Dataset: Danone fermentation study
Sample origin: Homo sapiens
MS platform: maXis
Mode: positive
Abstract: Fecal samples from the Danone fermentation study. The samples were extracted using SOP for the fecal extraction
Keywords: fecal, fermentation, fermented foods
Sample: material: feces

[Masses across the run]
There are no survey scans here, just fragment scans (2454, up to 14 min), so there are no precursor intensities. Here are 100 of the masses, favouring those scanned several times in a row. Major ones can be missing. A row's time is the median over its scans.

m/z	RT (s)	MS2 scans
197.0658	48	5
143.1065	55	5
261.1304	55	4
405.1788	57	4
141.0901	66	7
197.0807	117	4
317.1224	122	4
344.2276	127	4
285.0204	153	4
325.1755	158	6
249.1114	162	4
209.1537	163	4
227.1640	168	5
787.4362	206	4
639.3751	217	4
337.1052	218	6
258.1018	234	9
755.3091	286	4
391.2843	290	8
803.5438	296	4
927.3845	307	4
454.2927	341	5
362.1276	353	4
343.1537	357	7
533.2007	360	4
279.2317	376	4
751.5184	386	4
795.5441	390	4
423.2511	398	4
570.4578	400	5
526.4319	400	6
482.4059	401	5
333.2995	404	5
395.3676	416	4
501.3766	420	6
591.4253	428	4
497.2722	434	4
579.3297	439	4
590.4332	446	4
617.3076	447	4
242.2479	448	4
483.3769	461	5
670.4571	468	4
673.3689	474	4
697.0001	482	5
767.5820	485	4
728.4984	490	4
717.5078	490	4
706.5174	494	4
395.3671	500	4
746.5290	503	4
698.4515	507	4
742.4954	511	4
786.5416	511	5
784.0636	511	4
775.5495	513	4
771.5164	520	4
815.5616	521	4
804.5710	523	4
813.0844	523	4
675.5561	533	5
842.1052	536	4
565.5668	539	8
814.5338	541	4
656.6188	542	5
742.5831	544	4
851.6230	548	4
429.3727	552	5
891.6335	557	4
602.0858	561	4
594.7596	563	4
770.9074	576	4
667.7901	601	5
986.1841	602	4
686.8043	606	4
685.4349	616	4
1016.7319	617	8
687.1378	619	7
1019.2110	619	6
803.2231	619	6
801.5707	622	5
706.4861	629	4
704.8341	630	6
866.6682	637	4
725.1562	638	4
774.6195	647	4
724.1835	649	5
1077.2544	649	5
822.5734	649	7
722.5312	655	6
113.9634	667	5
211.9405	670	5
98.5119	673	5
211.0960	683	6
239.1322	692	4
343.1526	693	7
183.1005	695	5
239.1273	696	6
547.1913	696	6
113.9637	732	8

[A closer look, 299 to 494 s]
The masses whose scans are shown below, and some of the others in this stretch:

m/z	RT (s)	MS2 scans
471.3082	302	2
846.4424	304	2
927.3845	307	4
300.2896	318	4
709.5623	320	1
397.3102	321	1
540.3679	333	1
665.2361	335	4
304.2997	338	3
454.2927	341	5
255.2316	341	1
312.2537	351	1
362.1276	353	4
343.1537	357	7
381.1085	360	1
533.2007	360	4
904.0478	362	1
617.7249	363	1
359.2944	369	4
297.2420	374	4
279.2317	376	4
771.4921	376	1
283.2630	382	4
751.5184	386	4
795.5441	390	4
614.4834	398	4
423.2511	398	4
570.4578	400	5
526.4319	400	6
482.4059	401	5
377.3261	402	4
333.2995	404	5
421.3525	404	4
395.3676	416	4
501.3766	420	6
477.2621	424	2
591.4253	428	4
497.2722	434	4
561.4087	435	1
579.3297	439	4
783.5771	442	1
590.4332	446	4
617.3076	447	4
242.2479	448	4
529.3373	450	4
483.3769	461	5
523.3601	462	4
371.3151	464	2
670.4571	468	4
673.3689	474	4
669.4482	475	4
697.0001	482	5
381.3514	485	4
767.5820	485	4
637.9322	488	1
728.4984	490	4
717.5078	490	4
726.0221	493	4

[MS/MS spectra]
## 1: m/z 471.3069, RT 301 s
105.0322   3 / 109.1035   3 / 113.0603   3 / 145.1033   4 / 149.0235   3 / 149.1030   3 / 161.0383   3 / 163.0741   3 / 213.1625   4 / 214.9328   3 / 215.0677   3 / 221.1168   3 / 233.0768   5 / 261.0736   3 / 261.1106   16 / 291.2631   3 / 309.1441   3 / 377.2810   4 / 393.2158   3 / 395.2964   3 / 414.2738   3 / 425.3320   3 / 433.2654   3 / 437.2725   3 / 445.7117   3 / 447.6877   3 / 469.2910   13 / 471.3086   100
Ion formula C27H44NaO5+; adduct and structure open. This ion alone may not settle the call.

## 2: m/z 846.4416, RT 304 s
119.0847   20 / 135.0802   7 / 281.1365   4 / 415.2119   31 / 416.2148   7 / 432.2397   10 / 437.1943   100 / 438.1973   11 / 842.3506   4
Ion formula probably C48H64NO12+. This ion alone may not settle the call. (p = 0.74).
Peak formulas, by exact mass: 119.0847: C9H11+ | 135.0802: C9H11O+ | 281.1365: C15H21O5+ | 415.2119: C24H31O6+ | 432.2397: C24H34NO6+ | 437.1943: C26H29O6+

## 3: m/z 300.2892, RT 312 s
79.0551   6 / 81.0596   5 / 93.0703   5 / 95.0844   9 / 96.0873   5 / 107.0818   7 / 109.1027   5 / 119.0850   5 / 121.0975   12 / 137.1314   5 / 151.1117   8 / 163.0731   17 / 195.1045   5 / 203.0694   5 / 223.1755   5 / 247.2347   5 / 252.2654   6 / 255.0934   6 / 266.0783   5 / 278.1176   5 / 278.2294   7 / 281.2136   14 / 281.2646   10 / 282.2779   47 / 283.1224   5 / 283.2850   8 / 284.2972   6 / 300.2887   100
Ion formula C18H38NO2+; adduct and structure open.

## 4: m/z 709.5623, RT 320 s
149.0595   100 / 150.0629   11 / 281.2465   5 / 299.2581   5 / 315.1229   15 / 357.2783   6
Ion formula probably C42H77O8+. This ion alone may not settle the call. (p = 0.52).
Peak formulas, by exact mass: 149.0595: C9H9O2+ | 281.2465: C18H33O2+ | 299.2581: C18H35O3+ | 357.2783: C24H37O2+

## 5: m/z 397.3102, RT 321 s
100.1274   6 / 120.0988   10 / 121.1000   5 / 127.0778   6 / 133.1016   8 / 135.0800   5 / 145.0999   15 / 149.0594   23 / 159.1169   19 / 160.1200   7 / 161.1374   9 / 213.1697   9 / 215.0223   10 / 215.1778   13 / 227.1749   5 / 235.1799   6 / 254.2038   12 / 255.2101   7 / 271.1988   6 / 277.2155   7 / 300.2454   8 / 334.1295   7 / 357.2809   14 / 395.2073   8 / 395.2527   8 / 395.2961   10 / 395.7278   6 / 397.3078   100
Ion formula probably C27H41O2+.

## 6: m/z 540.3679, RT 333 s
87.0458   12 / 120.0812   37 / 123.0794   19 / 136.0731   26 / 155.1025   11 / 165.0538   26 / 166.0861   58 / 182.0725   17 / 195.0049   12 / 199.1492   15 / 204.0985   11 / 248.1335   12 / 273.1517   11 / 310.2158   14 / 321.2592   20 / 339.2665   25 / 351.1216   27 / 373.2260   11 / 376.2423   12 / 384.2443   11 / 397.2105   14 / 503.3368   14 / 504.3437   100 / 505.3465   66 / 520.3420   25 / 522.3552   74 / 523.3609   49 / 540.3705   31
[M+H]+ of C33H49NO5; a weak lead is Phe-DCA, CC(CCC(=O)NC(Cc1ccccc1)C(=O)O)C1CCC2C3CCC4CC(O)CCC4(C)C3CC(O)C12C or something close to it. (p = 0.58). Class: Steroids and steroid derivatives.
Possible structures for C33H49NO5 [M+H]+ (probability): Phe-DCA, CC(CCC(=O)NC(Cc1ccccc1)C(=O)O)C1CCC2C3CCC4CC(O)CCC4(C)C3CC(O)C12C (14%) | Phenylalanine conjugated chenodeoxycholic acid, CC(CCC(=O)NC(Cc1ccccc1)C(=O)O)C1CCC2C3C(O)CC4CC(O)CCC4(C)C3CCC12C (8%) | COC(=O)C(NC(=O)CCC(C)C1CCC2C3CCC4CC(O)CCC4(C)C3CC(O)C12C)c1ccccc1 (4%) | not listed (74%)
Peak formulas, by exact mass: 120.0812: C8H10N+ | 123.0794: C8H11O+ | 165.0538: C9H9O3+ | 166.0861: C9H12NO2+ | 182.0725: C13H10O+• | 273.1517: C20H19N+• | 310.2158: C21H28NO+ | 339.2665: C24H35O+ | 373.2260: C22H31NO4+• | 503.3368: C33H45NO3+• | 504.3437: C33H46NO3+ (loss of 2 H2O) | 522.3552: C33H48NO4+ (loss of H2O) | 540.3705: C33H50NO5+ (precursor)

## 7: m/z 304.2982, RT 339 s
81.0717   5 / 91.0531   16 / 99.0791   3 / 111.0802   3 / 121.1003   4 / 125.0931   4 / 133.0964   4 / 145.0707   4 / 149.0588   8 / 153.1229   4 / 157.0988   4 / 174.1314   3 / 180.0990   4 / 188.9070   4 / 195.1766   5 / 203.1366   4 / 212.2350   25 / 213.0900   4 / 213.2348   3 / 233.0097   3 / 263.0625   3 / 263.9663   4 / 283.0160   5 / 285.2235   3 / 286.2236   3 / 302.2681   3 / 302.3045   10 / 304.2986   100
Ion formula probably C21H38N+.

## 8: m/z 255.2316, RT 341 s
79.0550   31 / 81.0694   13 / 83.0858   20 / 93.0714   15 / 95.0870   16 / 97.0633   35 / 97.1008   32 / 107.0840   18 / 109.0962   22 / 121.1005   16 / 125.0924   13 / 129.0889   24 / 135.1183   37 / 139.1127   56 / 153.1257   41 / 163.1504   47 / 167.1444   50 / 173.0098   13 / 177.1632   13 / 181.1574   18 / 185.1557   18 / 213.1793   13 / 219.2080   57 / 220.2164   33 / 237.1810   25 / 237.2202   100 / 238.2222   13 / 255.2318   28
Ion formula C16H31O2+; adduct and structure open.

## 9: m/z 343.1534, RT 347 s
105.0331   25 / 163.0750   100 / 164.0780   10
[M+H]+ of C20H22O5; probably Di(propylene glycol) dibenzoate, CC(COCC(C)OC(=O)c1ccccc1)OC(=O)c1ccccc1 or a near isomer. (p = 0.84).
Possible structures for C20H22O5 [M+H]+ (probability): Di(propylene glycol) dibenzoate, CC(COCC(C)OC(=O)c1ccccc1)OC(=O)c1ccccc1 (34%) | 2-(2-benzoyloxypropoxy)propyl benzoate, CC(COC(=O)c1ccccc1)OCC(C)OC(=O)c1ccccc1 (11%) | 3-(3-benzoyloxypropoxy)propyl benzoate, O=C(OCCCOCCCOC(=O)c1ccccc1)c1ccccc1 (10%) | 2-(1-benzoyloxypropan-2-yloxy)propyl benzoate, CC(COC(=O)c1ccccc1)OC(C)COC(=O)c1ccccc1 (9%) | not listed (36%)
Peak formulas, by exact mass: 105.0331: C7H5O+ | 163.0750: C10H11O2+

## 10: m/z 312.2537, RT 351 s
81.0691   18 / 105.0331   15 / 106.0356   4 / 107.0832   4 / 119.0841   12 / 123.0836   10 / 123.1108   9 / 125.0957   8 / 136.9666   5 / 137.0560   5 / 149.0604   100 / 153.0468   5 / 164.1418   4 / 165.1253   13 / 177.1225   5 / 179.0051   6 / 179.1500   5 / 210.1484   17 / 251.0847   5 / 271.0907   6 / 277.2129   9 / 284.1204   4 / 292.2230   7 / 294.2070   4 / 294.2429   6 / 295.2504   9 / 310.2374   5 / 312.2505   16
Ion formula probably C18H34NO3+. (p = 0.86).
Peak formulas, by exact mass: 81.0691: C6H9+ | 105.0331: C7H5O+ | 125.0957: C8H13O+ | 149.0604: C9H9O2+ | 210.1484: C12H20NO2+ | 294.2429: C18H32NO2+ (loss of H2O) | 312.2505: C18H34NO3+ (precursor)

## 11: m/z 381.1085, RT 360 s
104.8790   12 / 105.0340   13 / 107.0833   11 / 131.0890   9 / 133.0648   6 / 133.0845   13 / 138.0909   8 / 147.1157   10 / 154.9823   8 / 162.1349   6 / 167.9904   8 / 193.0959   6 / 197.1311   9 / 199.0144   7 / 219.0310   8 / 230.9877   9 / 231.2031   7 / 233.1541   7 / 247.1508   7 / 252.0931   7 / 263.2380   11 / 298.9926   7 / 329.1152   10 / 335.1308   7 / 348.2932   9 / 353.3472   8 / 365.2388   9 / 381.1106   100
This mass peaks at the same time as that of scan 9, and the two masses fit one molecule, C20H22O5, as [M+H]+ there and [M+K]+ here. The ion is then C20H22KO5+.

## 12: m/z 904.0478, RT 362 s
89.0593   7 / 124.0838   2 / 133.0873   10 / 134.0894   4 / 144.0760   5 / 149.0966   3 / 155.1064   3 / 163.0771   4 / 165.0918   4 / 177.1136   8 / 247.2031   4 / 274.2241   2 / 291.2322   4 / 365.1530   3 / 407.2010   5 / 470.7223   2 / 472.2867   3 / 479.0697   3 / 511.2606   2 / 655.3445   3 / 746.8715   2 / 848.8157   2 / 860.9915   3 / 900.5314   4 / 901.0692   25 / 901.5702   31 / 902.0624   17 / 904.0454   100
By mass alone: 149.0966 C10H13O+, 144.0760 C5H10N3O2+, 89.0593 C4H9O2+. Often a marker: 89.0593 (polyethylene glycol unit); isomers are possible.

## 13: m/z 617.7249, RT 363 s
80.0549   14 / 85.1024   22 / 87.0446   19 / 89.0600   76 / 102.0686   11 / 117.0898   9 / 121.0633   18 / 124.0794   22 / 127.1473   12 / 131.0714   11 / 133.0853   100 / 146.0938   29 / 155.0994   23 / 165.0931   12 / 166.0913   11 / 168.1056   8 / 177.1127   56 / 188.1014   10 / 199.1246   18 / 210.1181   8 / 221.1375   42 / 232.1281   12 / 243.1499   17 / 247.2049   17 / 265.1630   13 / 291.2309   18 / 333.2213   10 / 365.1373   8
By mass alone: 127.1473 C9H19+, 89.0600 C4H9O2+, 87.0446 C4H7O2+. Often a marker: 89.0600 (polyethylene glycol unit); isomers are possible.

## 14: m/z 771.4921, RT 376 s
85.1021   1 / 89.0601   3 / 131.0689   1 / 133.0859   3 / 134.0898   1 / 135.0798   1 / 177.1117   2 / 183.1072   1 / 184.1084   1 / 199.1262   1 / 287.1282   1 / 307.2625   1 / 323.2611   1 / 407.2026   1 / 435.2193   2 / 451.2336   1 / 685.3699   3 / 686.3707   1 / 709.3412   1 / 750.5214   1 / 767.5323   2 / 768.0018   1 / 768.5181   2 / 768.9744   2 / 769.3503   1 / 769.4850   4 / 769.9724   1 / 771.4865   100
By mass alone: 133.0859 C6H13O3+, 89.0601 C4H9O2+. Often a marker: 133.0859 (polyethylene glycol unit), 89.0601 (polyethylene glycol unit); isomers are possible.

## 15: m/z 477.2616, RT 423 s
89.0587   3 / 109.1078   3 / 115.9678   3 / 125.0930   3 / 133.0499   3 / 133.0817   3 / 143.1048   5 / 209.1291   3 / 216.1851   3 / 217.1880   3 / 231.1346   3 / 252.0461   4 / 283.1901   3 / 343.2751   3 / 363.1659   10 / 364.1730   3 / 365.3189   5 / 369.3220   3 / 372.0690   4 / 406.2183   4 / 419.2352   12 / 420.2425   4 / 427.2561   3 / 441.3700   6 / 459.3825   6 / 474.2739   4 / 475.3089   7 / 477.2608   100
By mass alone: 89.0587 C4H9O2+. Often a marker: 89.0587 (polyethylene glycol unit); isomers are possible.

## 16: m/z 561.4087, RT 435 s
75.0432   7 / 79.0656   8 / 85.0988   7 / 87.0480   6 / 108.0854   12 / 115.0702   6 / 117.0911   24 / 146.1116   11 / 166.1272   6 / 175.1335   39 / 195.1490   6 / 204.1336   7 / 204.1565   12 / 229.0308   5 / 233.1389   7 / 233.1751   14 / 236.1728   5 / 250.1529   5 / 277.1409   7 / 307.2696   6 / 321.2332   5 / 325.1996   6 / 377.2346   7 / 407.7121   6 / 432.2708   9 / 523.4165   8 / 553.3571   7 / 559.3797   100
By mass alone: 117.0911 C6H13O2+, 75.0432 C3H7O2+.

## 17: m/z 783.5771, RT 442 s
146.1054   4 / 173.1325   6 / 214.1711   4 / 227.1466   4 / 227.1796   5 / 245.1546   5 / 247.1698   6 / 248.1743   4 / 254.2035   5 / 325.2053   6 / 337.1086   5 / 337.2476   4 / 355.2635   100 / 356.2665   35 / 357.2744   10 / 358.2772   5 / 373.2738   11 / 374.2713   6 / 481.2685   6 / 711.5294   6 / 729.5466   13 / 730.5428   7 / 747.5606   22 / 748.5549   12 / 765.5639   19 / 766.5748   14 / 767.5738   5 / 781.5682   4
Ion formula probably C48H79O8+. (p = 0.61).
Possible structures for C48H78O8 [M+H]+ (probability): CC(CCC(=O)O)C1CCC2C3C(O)CC4CC(OC(=O)CCC(C)C5CCC6C7C(O)CC8CC(O)CCC8(C)C7CC(O)C56C)CCC4(C)C3CCC12C (33%) | CC(CCC(=O)OC1CCC2(C)C(C1)CC(O)C1C2CC(O)C2(C)C(C(C)CCC(=O)O)CCC12)C1CCC2C3CCC4CC(O)CCC4(C)C3CC(O)C12C (11%) | CC(CCC(=O)OC1CCC2(C)C(C1)CC(O)C1C2CC(O)C2(C)C(C(C)CCC(=O)O)CCC12)C1CCC2C3C(O)CC4CC(O)CCC4(C)C3CCC12C (9%) | not listed (47%)
Peak formulas, by exact mass: 173.1325: C13H17+ | 227.1796: C17H23+ | 245.1546: C16H21O2+ | 247.1698: C16H23O2+ | 337.1086: C20H17O5+ | 355.2635: C24H35O2+ | 373.2738: C24H37O3+ | 711.5294: C48H71O4+ | 729.5466: C48H73O5+ (loss of 3 H2O) | 765.5639: C48H77O7+ (loss of H2O) | 766.5748: C48H78O7+•

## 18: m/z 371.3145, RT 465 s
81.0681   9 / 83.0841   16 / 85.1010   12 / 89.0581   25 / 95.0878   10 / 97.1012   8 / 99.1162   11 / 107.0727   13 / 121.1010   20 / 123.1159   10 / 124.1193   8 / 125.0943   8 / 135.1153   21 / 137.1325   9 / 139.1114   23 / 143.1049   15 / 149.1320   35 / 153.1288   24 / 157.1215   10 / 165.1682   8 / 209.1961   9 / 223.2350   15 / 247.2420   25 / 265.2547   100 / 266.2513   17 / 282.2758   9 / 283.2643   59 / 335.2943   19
Ion formula C22H43O4+; adduct and structure open. A better scan would help confirm this.

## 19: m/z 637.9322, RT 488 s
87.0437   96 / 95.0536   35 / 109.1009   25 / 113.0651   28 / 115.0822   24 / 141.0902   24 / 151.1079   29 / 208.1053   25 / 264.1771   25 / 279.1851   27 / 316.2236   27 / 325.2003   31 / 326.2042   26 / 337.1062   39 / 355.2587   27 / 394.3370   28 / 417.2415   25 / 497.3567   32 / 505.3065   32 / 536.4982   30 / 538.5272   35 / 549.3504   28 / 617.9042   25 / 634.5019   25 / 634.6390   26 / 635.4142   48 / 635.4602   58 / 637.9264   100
By mass alone: 109.1009 C8H13+, 87.0437 C4H7O2+.

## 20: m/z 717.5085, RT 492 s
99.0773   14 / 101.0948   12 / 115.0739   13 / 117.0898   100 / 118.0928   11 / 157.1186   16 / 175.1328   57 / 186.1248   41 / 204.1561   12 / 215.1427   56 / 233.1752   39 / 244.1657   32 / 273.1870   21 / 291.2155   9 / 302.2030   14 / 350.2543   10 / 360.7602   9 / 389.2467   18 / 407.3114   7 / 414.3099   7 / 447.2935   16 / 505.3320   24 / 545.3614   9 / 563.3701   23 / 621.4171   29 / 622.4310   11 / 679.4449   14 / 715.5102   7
No annotation.

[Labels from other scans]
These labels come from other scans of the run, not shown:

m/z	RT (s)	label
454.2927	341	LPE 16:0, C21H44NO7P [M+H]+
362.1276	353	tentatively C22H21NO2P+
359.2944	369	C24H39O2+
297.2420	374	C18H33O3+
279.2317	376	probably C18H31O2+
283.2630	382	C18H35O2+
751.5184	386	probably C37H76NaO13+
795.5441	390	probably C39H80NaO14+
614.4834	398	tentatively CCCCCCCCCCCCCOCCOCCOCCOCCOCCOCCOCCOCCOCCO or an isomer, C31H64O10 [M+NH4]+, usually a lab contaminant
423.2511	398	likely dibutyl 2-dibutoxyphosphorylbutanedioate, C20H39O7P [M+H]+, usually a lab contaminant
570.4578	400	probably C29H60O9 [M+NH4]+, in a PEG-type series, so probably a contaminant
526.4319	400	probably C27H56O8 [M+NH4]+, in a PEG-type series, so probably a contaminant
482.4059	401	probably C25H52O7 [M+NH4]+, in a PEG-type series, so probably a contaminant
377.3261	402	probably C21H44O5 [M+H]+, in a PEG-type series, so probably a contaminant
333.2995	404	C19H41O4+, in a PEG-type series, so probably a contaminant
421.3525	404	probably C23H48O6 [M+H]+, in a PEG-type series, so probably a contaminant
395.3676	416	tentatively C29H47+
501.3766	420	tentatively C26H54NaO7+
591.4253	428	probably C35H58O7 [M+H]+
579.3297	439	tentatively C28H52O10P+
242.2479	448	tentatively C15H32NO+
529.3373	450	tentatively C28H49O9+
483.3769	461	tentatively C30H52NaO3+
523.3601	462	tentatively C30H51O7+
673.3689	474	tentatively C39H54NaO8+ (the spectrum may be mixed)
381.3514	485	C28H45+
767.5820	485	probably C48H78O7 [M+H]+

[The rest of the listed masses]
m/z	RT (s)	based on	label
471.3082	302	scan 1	probably C27H44NaO5+
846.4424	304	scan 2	tentatively C48H64NO12+
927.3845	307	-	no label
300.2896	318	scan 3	probably C18H38NO2+
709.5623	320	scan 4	tentatively C42H77O8+
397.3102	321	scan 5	tentatively C27H41O2+
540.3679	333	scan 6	tentatively Phe-DCA or an isomer, C33H49NO5 [M+H]+
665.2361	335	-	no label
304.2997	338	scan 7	tentatively C21H38N+
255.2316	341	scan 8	probably C16H31O2+
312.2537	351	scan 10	tentatively C18H34NO3+
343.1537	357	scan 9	likely Di(propylene glycol) dibenzoate or an isomer, C20H22O5 [M+H]+, usually a lab contaminant
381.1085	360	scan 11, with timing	probably [M+K]+ of the molecule that gives 343.1537 (likely Di(propylene glycol) dibenzoate or an isomer), usually a lab contaminant
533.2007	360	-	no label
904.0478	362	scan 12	no label
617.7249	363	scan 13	no label
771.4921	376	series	probably a PEG-type polymer or detergent, one of a series with steps of C2H4O
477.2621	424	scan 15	no label
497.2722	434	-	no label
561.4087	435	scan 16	no label
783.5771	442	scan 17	tentatively C48H79O8+
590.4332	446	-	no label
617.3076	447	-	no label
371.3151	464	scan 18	probably C22H43O4+
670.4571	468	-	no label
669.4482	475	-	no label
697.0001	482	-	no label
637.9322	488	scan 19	no label
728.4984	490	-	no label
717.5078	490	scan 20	no label
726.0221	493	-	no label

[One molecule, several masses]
- At 357 s, 2 masses probably come from one molecule, likely Di(propylene glycol) dibenzoate or an isomer (C20H22O5), usually a lab contaminant: 343.1537 [M+H]+ and 381.1085 [M+K]+.